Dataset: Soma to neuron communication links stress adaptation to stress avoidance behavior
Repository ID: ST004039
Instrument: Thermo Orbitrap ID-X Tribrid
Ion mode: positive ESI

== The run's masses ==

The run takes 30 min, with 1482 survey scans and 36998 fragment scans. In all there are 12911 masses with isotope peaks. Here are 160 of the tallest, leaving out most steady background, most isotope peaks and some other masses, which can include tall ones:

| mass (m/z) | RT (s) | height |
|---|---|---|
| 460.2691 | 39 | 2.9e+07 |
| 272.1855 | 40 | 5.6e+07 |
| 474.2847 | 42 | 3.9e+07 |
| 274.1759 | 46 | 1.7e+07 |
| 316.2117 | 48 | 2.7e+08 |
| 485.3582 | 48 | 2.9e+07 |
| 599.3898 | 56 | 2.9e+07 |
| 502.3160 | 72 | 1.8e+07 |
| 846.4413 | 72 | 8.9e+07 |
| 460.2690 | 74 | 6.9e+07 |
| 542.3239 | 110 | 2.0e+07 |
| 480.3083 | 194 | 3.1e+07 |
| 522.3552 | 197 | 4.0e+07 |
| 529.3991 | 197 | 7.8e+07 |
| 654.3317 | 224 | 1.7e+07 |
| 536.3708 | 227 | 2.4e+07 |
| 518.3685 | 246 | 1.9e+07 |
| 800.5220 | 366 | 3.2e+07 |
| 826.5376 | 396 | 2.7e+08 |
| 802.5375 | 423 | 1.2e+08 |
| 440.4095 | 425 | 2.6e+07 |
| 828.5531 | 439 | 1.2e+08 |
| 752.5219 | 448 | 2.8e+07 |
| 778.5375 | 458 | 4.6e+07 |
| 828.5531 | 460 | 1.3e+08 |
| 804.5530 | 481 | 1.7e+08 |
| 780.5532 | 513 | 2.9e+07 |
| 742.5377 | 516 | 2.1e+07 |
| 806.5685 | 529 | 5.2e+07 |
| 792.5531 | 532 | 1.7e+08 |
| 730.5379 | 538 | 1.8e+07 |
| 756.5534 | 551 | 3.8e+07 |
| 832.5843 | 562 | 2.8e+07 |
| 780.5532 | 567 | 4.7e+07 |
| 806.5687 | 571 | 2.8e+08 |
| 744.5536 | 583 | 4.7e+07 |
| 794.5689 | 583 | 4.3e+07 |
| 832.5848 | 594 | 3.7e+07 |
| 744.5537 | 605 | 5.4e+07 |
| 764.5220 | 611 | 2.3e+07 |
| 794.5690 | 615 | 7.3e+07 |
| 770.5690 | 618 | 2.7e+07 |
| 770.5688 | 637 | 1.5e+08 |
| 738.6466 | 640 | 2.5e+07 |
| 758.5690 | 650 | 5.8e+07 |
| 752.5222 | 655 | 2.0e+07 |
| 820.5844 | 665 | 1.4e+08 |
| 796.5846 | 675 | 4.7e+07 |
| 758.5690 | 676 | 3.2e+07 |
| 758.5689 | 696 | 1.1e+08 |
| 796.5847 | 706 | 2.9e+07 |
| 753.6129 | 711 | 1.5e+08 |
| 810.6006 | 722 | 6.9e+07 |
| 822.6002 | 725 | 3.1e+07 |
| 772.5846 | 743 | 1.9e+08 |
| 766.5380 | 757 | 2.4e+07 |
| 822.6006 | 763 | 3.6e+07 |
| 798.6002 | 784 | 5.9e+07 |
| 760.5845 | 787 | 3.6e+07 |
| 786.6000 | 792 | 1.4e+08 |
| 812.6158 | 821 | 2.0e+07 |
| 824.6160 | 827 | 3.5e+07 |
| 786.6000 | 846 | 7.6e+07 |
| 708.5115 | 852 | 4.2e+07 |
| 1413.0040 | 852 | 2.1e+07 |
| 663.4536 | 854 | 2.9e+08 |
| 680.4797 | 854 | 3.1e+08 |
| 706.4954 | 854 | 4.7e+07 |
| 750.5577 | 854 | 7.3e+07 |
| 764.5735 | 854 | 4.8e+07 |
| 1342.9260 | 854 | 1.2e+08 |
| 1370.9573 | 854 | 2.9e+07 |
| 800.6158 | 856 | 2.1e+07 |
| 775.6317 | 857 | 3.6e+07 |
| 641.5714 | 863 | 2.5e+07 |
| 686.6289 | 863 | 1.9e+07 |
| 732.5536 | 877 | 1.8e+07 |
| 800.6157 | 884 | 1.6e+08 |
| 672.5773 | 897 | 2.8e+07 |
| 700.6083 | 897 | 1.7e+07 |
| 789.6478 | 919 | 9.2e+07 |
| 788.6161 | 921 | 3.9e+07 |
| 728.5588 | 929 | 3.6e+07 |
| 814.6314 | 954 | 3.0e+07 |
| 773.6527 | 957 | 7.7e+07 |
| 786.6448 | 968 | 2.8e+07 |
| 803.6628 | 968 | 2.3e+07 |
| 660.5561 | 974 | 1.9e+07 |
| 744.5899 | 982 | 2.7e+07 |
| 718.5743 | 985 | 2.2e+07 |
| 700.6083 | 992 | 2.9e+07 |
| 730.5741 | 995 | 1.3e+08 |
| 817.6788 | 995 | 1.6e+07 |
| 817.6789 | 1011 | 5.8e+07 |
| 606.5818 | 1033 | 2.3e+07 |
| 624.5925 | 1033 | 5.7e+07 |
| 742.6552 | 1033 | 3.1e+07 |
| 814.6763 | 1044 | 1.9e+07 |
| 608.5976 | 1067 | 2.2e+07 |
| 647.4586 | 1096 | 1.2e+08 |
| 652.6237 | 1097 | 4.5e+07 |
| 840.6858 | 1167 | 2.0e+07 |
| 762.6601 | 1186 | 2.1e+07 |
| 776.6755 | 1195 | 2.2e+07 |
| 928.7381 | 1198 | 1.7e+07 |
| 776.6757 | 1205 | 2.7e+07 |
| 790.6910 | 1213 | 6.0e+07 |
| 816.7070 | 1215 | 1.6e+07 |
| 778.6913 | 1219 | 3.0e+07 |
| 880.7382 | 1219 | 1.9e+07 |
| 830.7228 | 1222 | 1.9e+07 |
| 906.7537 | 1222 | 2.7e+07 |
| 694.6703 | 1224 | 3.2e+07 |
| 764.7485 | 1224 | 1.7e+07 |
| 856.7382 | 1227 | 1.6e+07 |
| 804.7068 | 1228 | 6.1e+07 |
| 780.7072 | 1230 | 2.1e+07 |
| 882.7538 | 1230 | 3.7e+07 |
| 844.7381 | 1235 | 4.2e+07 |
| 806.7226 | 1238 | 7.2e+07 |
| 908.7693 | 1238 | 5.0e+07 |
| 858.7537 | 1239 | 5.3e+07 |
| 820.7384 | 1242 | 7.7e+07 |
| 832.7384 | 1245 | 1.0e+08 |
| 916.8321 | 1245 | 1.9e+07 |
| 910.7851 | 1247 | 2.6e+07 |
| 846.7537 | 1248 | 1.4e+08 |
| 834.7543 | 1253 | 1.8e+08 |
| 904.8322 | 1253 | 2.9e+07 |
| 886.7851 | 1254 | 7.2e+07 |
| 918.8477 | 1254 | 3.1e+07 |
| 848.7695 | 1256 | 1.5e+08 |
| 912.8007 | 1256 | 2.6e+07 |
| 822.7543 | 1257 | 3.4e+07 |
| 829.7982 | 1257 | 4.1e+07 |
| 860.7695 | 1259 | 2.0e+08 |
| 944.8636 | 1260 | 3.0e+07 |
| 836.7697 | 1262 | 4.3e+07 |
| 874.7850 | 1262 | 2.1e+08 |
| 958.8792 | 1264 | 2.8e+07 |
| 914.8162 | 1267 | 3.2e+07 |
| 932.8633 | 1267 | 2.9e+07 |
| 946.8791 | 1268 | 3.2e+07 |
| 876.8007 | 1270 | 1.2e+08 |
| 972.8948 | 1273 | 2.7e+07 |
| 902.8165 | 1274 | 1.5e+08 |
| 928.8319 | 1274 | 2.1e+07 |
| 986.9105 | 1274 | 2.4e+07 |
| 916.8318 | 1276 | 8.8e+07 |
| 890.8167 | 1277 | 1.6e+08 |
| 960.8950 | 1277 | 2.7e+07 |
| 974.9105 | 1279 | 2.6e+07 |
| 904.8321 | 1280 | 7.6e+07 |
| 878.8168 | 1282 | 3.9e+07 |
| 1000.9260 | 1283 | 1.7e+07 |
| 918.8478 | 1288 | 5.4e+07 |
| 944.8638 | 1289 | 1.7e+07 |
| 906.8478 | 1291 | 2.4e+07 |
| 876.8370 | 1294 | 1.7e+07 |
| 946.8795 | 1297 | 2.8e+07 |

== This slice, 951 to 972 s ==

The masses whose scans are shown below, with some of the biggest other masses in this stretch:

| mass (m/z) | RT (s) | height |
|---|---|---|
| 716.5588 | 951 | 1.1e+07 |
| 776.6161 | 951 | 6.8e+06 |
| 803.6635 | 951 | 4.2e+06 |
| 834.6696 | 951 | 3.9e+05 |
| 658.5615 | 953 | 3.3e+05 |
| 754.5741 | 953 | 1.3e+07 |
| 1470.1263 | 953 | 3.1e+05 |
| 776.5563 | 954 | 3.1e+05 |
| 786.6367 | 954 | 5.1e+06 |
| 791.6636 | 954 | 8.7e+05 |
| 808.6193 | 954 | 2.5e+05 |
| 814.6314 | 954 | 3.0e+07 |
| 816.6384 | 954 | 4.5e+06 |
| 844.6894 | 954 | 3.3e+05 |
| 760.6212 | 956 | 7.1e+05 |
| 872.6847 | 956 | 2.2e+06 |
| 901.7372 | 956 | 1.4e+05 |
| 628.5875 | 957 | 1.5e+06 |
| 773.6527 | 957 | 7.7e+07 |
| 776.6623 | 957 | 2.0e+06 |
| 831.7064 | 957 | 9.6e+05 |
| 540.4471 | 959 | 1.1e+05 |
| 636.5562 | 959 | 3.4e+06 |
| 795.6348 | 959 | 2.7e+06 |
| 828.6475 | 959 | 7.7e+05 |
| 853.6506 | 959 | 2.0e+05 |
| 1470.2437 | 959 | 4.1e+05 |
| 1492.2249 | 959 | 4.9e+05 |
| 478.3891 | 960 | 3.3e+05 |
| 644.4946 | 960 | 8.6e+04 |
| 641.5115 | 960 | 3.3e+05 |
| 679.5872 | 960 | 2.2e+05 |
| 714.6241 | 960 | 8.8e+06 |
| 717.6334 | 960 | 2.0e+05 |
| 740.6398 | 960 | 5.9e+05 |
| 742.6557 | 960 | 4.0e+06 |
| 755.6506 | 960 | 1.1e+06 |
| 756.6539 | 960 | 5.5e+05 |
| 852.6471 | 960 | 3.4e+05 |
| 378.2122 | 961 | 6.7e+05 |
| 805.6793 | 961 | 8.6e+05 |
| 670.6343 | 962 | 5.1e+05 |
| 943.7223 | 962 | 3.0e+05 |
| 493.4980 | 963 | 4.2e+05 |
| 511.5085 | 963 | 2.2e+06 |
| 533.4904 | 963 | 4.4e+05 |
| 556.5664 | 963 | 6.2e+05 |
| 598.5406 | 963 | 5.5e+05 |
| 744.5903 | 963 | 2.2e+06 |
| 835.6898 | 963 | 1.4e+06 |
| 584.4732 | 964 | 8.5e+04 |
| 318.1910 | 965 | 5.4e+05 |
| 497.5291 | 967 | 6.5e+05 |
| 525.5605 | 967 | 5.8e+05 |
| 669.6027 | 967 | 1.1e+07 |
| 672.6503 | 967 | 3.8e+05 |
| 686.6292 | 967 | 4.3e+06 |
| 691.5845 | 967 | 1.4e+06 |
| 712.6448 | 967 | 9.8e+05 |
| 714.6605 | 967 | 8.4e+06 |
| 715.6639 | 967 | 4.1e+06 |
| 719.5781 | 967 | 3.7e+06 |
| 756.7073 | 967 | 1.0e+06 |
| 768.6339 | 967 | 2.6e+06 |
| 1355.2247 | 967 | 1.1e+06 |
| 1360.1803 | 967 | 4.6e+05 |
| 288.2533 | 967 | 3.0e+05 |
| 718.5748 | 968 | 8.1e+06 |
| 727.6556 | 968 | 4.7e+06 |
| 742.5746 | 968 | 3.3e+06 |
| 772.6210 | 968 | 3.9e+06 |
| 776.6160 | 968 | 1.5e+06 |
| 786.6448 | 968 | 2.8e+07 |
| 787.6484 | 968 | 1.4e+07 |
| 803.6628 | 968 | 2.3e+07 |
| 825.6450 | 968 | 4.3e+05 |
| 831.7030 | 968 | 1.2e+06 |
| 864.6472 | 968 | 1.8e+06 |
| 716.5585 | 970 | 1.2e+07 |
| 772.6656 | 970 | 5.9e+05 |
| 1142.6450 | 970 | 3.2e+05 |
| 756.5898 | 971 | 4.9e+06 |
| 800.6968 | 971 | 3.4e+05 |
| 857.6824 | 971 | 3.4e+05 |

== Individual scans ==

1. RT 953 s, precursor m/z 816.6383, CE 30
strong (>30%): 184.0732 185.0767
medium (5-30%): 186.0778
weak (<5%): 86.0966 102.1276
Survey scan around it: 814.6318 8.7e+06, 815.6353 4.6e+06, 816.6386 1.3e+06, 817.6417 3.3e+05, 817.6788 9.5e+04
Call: Tentatively the lipid PC 38:2 (C46H88NO8P, [M+H]+). The selected precursor is its M+2 isotope peak. Confidence 0.55.

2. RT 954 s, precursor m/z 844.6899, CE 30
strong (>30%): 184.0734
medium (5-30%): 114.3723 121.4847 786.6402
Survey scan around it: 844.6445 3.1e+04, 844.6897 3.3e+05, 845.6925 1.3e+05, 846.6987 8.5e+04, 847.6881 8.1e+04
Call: Tentative composition C47H95N3O7P+. Another ion of the same compound would help confirm this. Confidence 0.55.
Assigned peaks: m/z 184.0734 C5H15NO4P+

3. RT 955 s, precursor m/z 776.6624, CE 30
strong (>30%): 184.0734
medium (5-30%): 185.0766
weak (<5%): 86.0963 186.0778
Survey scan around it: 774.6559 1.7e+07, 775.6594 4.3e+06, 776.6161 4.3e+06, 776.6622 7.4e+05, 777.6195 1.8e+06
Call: Tentative composition C43H91N3O6P+. Another ion of the same compound would help confirm this. Confidence 0.61. The spectrum may be mixed.
Assigned peaks: m/z 184.0734 C5H15NO4P+

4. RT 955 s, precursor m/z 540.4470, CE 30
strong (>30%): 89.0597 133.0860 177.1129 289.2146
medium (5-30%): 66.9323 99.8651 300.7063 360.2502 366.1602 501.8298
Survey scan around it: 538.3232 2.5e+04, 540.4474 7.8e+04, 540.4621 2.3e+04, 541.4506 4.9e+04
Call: Tentative composition C28H62NO8+.

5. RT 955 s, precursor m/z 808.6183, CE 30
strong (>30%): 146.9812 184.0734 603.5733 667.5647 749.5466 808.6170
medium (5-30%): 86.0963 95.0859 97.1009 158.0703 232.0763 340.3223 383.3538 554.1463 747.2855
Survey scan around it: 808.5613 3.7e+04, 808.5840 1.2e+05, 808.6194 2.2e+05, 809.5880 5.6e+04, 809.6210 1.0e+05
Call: Tentative composition C45H88NNaO7P+. Confidence 0.55.
Assigned peaks: m/z 86.0963 C5H12N+ | m/z 95.0859 C7H11+ | m/z 97.1009 C7H13+ | m/z 146.9812 C2H5NaO4P+ | m/z 383.3538 C27H45N+• | m/z 603.5733 C43H73N+• | m/z 667.5647 C44H75O4+ | m/z 808.6170 C45H88NNaO7P+ precursor

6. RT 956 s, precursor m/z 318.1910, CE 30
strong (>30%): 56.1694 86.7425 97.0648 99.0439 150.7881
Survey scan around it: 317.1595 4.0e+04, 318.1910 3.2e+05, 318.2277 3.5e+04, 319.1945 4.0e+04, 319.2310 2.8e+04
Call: Ion formula C15H28NO6+; adduct and structure open. A better scan would help confirm this. Confidence 0.93.
Assigned peaks: m/z 97.0648 C6H9O+ | m/z 99.0439 C5H7O2+

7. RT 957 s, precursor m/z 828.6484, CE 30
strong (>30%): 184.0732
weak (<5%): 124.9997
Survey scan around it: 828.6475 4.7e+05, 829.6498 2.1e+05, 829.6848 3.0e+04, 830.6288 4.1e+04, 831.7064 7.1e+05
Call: Tentative composition C47H91NO8P+.
Assigned peaks: m/z 184.0732 C5H15NO4P+

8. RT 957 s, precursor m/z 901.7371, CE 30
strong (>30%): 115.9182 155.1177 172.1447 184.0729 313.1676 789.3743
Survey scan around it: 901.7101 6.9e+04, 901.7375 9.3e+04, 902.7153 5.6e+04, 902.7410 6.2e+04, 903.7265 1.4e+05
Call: Tentative composition C51H102N2O8P+.
Assigned peaks: m/z 155.1177 C8H15N2O+ | m/z 184.0729 C5H15NO4P+ | m/z 313.1676 C15H26N2O3P+

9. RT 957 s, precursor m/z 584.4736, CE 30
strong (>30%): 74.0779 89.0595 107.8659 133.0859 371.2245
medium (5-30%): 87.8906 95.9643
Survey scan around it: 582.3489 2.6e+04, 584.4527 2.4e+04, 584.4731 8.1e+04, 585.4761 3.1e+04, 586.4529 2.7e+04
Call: Tentative composition C30H66NO9+. A better scan would help confirm this. Confidence 0.70.
Candidates for C30H62O9 [M+NH4]+, with the chance of each: CCCCCCCCCCCCCCOCCOCCOCCOCCOCCOCCOCCOCCO, p=0.17 | CCCCCCCCOCCOCCOCCOCCOCCOCCOCCOCCOCCCCCC, p=0.03 | CCCCCCCOCCOCCOCCOCCOCCOCCOCCOCCOCCCCCCC, p=0.03 | not listed, p=0.77
Assigned peaks: m/z 89.0595 C4H9O2+ | m/z 133.0859 C6H13O3+

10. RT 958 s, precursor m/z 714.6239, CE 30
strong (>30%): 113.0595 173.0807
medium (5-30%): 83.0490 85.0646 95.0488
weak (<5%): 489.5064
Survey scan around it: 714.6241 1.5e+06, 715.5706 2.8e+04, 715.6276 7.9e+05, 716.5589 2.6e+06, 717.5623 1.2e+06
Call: Tentative composition C42H84NO7+. Confidence 0.75.
Assigned peaks: m/z 83.0490 C5H7O+ | m/z 85.0646 C5H9O+ | m/z 95.0488 C6H7O+ | m/z 113.0595 C6H9O2+ | m/z 173.0807 C8H13O4+

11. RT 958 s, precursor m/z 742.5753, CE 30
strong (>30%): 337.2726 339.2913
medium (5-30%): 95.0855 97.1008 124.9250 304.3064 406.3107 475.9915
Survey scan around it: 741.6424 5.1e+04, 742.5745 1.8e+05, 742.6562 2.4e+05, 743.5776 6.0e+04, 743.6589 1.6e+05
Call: Ion formula C42H81NO7P+; adduct and structure open. Confidence 0.99.
Assigned peaks: m/z 95.0855 C7H11+ | m/z 97.1008 C7H13+ | m/z 337.2726 C21H37O3+ | m/z 339.2913 C24H37N+• | m/z 406.3107 C28H40NO+

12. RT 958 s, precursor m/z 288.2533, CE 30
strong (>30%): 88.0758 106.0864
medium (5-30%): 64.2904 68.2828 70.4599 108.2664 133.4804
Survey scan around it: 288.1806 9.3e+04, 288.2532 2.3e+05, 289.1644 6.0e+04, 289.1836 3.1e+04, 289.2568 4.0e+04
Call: Likely Lauryl diethanolamide, CCCCCCCCCCCC(=O)N(CCO)CCO or a close isomer (C16H33NO3, [M+H]+). Confidence 0.71.
Candidates for C16H33NO3 [M+H]+, with the chance of each: Lauryl diethanolamide, CCCCCCCCCCCC(=O)N(CCO)CCO, p=0.39 | not listed, p=0.61
Assigned peaks: m/z 88.0758 C4H10NO+ | m/z 106.0864 C4H12NO2+

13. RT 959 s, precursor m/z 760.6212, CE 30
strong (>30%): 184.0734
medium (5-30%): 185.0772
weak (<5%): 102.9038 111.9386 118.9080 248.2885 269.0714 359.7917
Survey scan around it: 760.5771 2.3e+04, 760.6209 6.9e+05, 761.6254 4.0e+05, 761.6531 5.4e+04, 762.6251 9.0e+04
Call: Lipid: PC O-35:1 (C43H86NO7P, [M+H]+).
Assigned peaks: m/z 184.0734 C5H15NO4P+

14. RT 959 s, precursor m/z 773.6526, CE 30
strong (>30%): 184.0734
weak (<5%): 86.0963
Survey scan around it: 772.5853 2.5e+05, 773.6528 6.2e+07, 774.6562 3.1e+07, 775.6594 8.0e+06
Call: [M+H]+ of SM 39:1;O2, C44H89N2O6P. Confidence 0.97.
Assigned peaks: m/z 184.0734 C5H15NO4P+

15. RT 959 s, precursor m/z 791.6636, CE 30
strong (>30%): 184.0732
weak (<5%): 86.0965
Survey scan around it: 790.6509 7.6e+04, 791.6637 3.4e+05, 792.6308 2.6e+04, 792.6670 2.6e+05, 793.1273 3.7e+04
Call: Tentative composition C44H92N2O7P+. Confidence 0.72.
Assigned peaks: m/z 184.0732 C5H15NO4P+

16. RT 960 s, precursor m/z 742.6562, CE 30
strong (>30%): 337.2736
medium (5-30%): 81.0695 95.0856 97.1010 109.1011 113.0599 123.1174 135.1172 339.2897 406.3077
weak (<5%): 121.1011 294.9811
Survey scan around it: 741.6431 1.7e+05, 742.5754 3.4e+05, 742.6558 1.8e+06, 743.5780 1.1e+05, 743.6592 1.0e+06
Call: Level 4: C44H88NO7+.
Assigned peaks: m/z 81.0695 C6H9+ | m/z 95.0856 C7H11+ | m/z 97.1010 C7H13+ | m/z 109.1011 C8H13+ | m/z 113.0599 C6H9O2+ | m/z 121.1011 C9H13+ | m/z 123.1174 C9H15+ | m/z 135.1172 C10H15+ | m/z 337.2736 C21H37O3+ | m/z 339.2897 C21H39O3+ | m/z 406.3077 C25H42O4+•

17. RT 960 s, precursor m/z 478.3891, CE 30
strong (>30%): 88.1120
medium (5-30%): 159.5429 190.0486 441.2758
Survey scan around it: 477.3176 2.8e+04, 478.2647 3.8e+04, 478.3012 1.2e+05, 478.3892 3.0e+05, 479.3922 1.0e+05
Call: Ion formula C29H52NO4+; adduct and structure open. Confidence 0.90.
Assigned peaks: m/z 88.1120 C5H14N+

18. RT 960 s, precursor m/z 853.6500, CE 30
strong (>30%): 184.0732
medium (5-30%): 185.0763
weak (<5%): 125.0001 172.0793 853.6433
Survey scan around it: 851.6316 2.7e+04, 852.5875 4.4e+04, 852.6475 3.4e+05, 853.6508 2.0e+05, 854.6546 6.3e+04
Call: Tentative composition C49H91NO8P+.

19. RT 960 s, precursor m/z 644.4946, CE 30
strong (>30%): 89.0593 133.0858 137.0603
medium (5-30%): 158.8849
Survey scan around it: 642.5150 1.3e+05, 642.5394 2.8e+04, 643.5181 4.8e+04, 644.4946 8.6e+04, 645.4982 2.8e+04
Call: Tentatively CCCCCCCCCCCCOCCOCCOCCOCCOCCOCCOCCOCCOCCOCCO or a related isomer (C32H66O11, [M+NH4]+). Confidence 0.52.
Assigned peaks: m/z 89.0593 C4H9O2+ | m/z 133.0858 C6H13O3+ | m/z 137.0603 C8H9O2+

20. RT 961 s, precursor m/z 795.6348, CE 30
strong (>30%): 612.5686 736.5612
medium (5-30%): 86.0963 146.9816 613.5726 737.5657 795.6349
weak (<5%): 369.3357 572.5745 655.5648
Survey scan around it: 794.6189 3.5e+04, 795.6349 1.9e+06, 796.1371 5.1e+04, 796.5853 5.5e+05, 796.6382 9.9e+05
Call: Elutes with scan 14, and the two masses fit one molecule, C44H89N2O6P, as [M+H]+ there and [M+Na]+ here. That would make the ion C44H89N2NaO6P+.
Assigned peaks: m/z 86.0963 C5H12N+ | m/z 146.9816 C2H5NaO4P+ | m/z 736.5612 C41H80NNaO6P+ loss of C3H9N | m/z 795.6349 C44H89N2NaO6P+ precursor

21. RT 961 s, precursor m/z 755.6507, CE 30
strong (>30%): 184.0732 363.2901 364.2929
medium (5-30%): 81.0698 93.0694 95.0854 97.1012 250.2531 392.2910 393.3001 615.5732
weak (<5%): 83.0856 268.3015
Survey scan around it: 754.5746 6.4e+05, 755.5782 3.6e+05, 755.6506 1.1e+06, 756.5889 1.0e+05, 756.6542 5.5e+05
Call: By mass alone: 97.1012 C7H13+, 95.0854 C7H11+, 93.0694 C7H9+, 81.0698 C6H9+. No confident formula. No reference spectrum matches.

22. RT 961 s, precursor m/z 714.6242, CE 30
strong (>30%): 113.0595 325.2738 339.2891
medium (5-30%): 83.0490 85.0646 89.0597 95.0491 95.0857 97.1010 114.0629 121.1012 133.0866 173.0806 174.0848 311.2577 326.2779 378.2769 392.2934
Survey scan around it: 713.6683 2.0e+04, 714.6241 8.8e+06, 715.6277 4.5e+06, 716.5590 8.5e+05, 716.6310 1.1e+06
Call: Ion formula C42H84NO7+; adduct and structure open. Confidence 0.95.
Assigned peaks: m/z 83.0490 C5H7O+ | m/z 85.0646 C5H9O+ | m/z 95.0491 C6H7O+ | m/z 95.0857 C7H11+ | m/z 97.1010 C7H13+ | m/z 113.0595 C6H9O2+ | m/z 121.1012 C9H13+ | m/z 173.0806 C8H13O4+ | m/z 311.2577 C19H35O3+ | m/z 325.2738 C20H37O3+ | m/z 339.2891 C21H39O3+

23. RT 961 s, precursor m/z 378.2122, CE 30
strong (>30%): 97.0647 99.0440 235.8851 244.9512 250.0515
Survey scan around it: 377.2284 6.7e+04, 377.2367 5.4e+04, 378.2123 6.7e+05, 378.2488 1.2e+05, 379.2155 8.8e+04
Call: Likely formula C17H28O8 ([M+NH4]+, ion C17H32NO8+). A better scan would help confirm this. Confidence 0.86.
Candidates for C17H28O8 [M+NH4]+, with the chance of each: C(OCC(COCC1CO1)(COCC1CO1)COCC1CO1)C1CO1, p=0.34 | CCC(=O)OCC(COC(=O)CC)(COC(=O)CC)COC(=O)CC, p=0.05 | not listed, p=0.61
Assigned peaks: m/z 97.0647 C6H9O+ | m/z 99.0440 C5H7O2+

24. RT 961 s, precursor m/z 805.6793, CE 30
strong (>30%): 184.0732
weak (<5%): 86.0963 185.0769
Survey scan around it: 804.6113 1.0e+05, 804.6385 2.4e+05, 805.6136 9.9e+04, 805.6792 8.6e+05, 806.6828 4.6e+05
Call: Tentative composition C45H94N2O7P+. Confidence 0.74.
Assigned peaks: m/z 184.0732 C5H15NO4P+

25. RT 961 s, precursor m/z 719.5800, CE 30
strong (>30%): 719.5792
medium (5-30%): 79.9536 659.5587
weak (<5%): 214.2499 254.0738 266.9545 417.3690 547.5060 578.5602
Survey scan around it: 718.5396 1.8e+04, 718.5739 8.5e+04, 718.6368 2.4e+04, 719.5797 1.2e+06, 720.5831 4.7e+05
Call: Ion formula C42H80NaO7+; adduct and structure open. Another ion of the same compound would help confirm this.

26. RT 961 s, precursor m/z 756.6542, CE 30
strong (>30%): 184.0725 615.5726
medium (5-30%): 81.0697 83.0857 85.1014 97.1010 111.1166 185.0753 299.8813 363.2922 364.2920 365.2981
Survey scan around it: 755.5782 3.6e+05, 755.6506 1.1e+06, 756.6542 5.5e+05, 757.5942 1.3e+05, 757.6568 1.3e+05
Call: By mass alone: 111.1166 C8H15+, 97.1010 C7H13+, 85.1014 C6H13+, 83.0857 C6H11+, 81.0697 C6H9+. No confident formula. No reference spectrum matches.

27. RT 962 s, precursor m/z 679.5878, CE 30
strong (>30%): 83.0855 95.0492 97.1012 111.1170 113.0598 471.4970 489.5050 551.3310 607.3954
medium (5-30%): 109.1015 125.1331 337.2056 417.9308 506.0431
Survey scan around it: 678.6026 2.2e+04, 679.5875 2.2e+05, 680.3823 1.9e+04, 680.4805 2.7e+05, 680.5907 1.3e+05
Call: By mass alone: 113.0598 C6H9O2+, 111.1170 C8H15+, 97.1012 C7H13+, 95.0492 C6H7O+, 83.0855 C6H11+. No confident formula. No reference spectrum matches.

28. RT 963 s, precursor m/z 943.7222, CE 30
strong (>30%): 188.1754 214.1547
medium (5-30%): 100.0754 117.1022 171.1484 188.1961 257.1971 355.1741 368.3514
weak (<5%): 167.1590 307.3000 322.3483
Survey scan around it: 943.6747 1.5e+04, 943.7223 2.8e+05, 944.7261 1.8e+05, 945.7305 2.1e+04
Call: By mass alone: 171.1484 C9H19N2O+, 117.1022 C5H13N2O+, 100.0754 C5H10NO+. No confident formula. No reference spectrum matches.

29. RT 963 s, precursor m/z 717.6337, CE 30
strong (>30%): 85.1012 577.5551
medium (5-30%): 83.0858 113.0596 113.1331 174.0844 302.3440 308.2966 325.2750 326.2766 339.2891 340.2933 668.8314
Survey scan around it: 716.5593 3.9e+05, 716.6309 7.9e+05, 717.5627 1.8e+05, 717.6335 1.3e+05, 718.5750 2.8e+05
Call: By mass alone: 113.0596 C6H9O2+, 85.1012 C6H13+, 83.0858 C6H11+. Candidate ion formulas, none certain: C41H85N2O7+, score 0.11. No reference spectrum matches. The spectrum may be mixed.

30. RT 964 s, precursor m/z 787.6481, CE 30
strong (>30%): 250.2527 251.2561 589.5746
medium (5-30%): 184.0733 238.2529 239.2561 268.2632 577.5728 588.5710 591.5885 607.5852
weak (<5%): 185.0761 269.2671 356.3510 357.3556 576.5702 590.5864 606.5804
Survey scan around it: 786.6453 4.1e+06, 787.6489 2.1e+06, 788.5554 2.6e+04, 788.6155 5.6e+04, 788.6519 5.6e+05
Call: [M+H]+ of HexCer 39:1;O3, C45H87NO9. The selected precursor is its M+1 isotope peak. Confidence 0.92.

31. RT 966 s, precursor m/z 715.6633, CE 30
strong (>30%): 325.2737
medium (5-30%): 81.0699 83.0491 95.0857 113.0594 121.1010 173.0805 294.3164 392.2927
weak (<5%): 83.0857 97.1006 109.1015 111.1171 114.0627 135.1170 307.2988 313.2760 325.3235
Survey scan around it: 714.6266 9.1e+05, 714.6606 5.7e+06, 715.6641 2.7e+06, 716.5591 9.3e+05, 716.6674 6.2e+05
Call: By mass alone: 173.0805 C8H13O4+, 121.1010 C9H13+, 113.0594 C6H9O2+, 95.0857 C7H11+, 83.0491 C5H7O+, 81.0699 C6H9+. Candidate ion formulas, none certain: C44H91O4S+, score 0.09. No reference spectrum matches.

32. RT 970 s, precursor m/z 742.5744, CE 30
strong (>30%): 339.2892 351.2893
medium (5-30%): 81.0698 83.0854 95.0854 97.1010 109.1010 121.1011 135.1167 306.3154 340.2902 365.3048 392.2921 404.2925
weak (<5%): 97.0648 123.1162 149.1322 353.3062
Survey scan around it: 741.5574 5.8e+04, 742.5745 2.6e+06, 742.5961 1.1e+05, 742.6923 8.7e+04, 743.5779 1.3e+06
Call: Tentative composition C42H81NO7P+.
Assigned peaks: m/z 81.0698 C6H9+ | m/z 83.0854 C6H11+ | m/z 95.0854 C7H11+ | m/z 97.1010 C7H13+ | m/z 109.1010 C8H13+ | m/z 121.1011 C9H13+ | m/z 123.1162 C9H15+ | m/z 135.1167 C10H15+ | m/z 306.3154 C21H40N+ | m/z 339.2892 C21H39O3+ | m/z 351.2893 C22H39O3+ | m/z 365.3048 C23H41O3+ | m/z 392.2921 C20H43NO4P+ | m/z 404.2925 C21H43NO4P+

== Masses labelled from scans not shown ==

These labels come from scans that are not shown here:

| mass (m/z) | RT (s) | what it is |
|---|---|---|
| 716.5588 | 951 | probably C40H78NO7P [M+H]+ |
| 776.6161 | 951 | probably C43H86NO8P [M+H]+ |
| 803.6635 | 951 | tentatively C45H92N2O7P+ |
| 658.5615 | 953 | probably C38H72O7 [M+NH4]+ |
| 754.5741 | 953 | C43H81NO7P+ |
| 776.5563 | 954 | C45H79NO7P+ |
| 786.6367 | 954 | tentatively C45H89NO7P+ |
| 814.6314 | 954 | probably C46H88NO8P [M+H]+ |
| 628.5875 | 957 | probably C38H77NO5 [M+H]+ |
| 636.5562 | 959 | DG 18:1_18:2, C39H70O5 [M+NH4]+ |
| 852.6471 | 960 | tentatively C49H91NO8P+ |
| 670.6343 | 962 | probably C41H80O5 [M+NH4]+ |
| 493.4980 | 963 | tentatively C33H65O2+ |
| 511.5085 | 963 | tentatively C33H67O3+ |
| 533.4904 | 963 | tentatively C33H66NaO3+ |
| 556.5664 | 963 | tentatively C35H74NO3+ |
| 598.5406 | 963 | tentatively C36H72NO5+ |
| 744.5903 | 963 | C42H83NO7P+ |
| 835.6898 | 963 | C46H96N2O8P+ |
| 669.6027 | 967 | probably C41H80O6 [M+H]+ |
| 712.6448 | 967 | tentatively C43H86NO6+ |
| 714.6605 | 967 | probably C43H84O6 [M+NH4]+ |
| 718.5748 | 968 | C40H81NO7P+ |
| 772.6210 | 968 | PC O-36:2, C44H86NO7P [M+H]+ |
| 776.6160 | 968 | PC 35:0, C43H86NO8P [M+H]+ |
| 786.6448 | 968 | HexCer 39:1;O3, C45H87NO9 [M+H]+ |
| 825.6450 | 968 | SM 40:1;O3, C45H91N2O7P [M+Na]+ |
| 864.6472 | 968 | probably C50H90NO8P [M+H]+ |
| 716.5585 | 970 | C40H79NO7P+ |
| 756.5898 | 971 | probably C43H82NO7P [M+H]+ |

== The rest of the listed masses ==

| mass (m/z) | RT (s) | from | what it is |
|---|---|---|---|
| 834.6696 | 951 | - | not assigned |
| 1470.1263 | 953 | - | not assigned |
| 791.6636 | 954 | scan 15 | tentatively C44H92N2O7P+ |
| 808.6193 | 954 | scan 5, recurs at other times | tentatively C45H88NNaO7P+ (perhaps background, or a peak's tail) |
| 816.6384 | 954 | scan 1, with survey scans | probably an isotope peak of 814.6314 |
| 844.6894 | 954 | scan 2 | tentatively C47H95N3O7P+ |
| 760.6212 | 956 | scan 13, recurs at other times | PC O-35:1, C43H86NO7P [M+H]+ (perhaps background, or a peak's tail) |
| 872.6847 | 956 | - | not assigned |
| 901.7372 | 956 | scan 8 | tentatively C51H102N2O8P+ |
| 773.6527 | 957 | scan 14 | SM 39:1;O2, C44H89N2O6P [M+H]+ |
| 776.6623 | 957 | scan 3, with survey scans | probably an isotope peak of 773.6527, and not the ion that its scan alone suggests |
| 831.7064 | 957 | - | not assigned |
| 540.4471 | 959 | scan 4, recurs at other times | tentatively C28H62NO8+ (perhaps background, or a peak's tail) |
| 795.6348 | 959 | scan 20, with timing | probably [M+Na]+ of the molecule that gives 773.6527 (SM 39:1;O2) |
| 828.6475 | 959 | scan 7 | tentatively C47H91NO8P+ |
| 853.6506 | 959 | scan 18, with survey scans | probably an isotope peak of 852.6471 |
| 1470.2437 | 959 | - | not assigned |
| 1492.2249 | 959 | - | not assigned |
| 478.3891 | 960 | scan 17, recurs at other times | C29H52NO4+ (perhaps background, or a peak's tail) |
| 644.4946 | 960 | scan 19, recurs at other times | tentatively CCCCCCCCCCCCOCCOCCOCCOCCOCCOCCOCCOCCOCCOCCO or an isomer, C32H66O11 [M+NH4]+, usually a lab contaminant (perhaps background, or a peak's tail) |
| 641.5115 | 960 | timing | probably [M+Na]+ of the molecule that gives 636.5562 (DG 18:1_18:2) |
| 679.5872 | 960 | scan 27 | not assigned |
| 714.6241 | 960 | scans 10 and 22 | tentatively C42H84NO7+ |
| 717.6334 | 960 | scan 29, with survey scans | probably an isotope peak of 714.6241 |
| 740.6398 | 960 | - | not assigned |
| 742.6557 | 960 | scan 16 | C44H88NO7+ |
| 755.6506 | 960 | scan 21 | not assigned |
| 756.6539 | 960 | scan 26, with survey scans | probably an isotope peak of 755.6506 |
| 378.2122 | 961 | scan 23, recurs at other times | probably C17H28O8 [M+NH4]+ (perhaps background, or a peak's tail) |
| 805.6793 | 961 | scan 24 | tentatively C45H94N2O7P+ |
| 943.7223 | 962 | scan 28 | not assigned |
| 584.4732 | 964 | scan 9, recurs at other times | tentatively C30H66NO9+ (perhaps background, or a peak's tail) |
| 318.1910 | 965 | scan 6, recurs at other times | probably C15H28NO6+ (perhaps background, or a peak's tail) |
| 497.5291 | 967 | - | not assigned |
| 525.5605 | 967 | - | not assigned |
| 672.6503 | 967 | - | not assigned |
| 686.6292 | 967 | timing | probably [M+NH4]+ of the molecule that gives 669.6027 (C41H80O6) |
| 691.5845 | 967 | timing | probably [M+Na]+ of the molecule that gives 669.6027 (C41H80O6) |
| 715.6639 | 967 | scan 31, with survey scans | probably an isotope peak of 714.6605 |
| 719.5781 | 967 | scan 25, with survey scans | probably an isotope peak of 718.5748, and not the ion that its scan alone suggests |
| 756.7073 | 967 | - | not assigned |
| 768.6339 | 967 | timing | probably [M+H-H2O]+ of the molecule that gives 786.6448 (HexCer 39:1;O3) |
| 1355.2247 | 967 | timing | probably [2M+NH4]+ of the molecule that gives 669.6027 (C41H80O6) |
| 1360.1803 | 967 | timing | probably [2M+Na]+ of the molecule that gives 669.6027 (C41H80O6) |
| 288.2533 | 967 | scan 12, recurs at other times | likely Lauryl diethanolamide or an isomer, C16H33NO3 [M+H]+, usually a lab contaminant (perhaps background, or a peak's tail) |
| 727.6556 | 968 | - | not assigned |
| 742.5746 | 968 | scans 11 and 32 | C42H81NO7P+ |
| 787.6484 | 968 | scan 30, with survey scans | probably an isotope peak of 786.6448 |
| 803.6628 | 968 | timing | probably [M+H]+ of the molecule that gives 825.6450 (SM 40:1;O3) |
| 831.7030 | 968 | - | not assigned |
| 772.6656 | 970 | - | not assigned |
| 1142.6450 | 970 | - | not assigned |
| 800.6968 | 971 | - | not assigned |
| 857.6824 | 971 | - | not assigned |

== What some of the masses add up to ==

- At 957 s, 2 masses probably come from one molecule, SM 39:1;O2 (C44H89N2O6P): 773.6527 [M+H]+ and 795.6348 [M+Na]+.
- At 959 s, 2 masses probably come from one molecule, DG 18:1_18:2 (C39H70O5): 636.5562 [M+NH4]+ and 641.5115 [M+Na]+.
- At 967 s, 5 masses probably come from one molecule, C41H80O6: 669.6027 [M+H]+, 691.5845 [M+Na]+, 686.6292 [M+NH4]+, 1360.1803 [2M+Na]+ and 1355.2247 [2M+NH4]+.
- At 968 s, 2 masses probably come from one molecule, HexCer 39:1;O3 (C45H87NO9): 786.6448 [M+H]+ and 768.6339 [M+H-H2O]+.
- At 968 s, 2 masses probably come from one molecule, SM 40:1;O3 (C45H91N2O7P): 825.6450 [M+Na]+ and 803.6628 [M+H]+.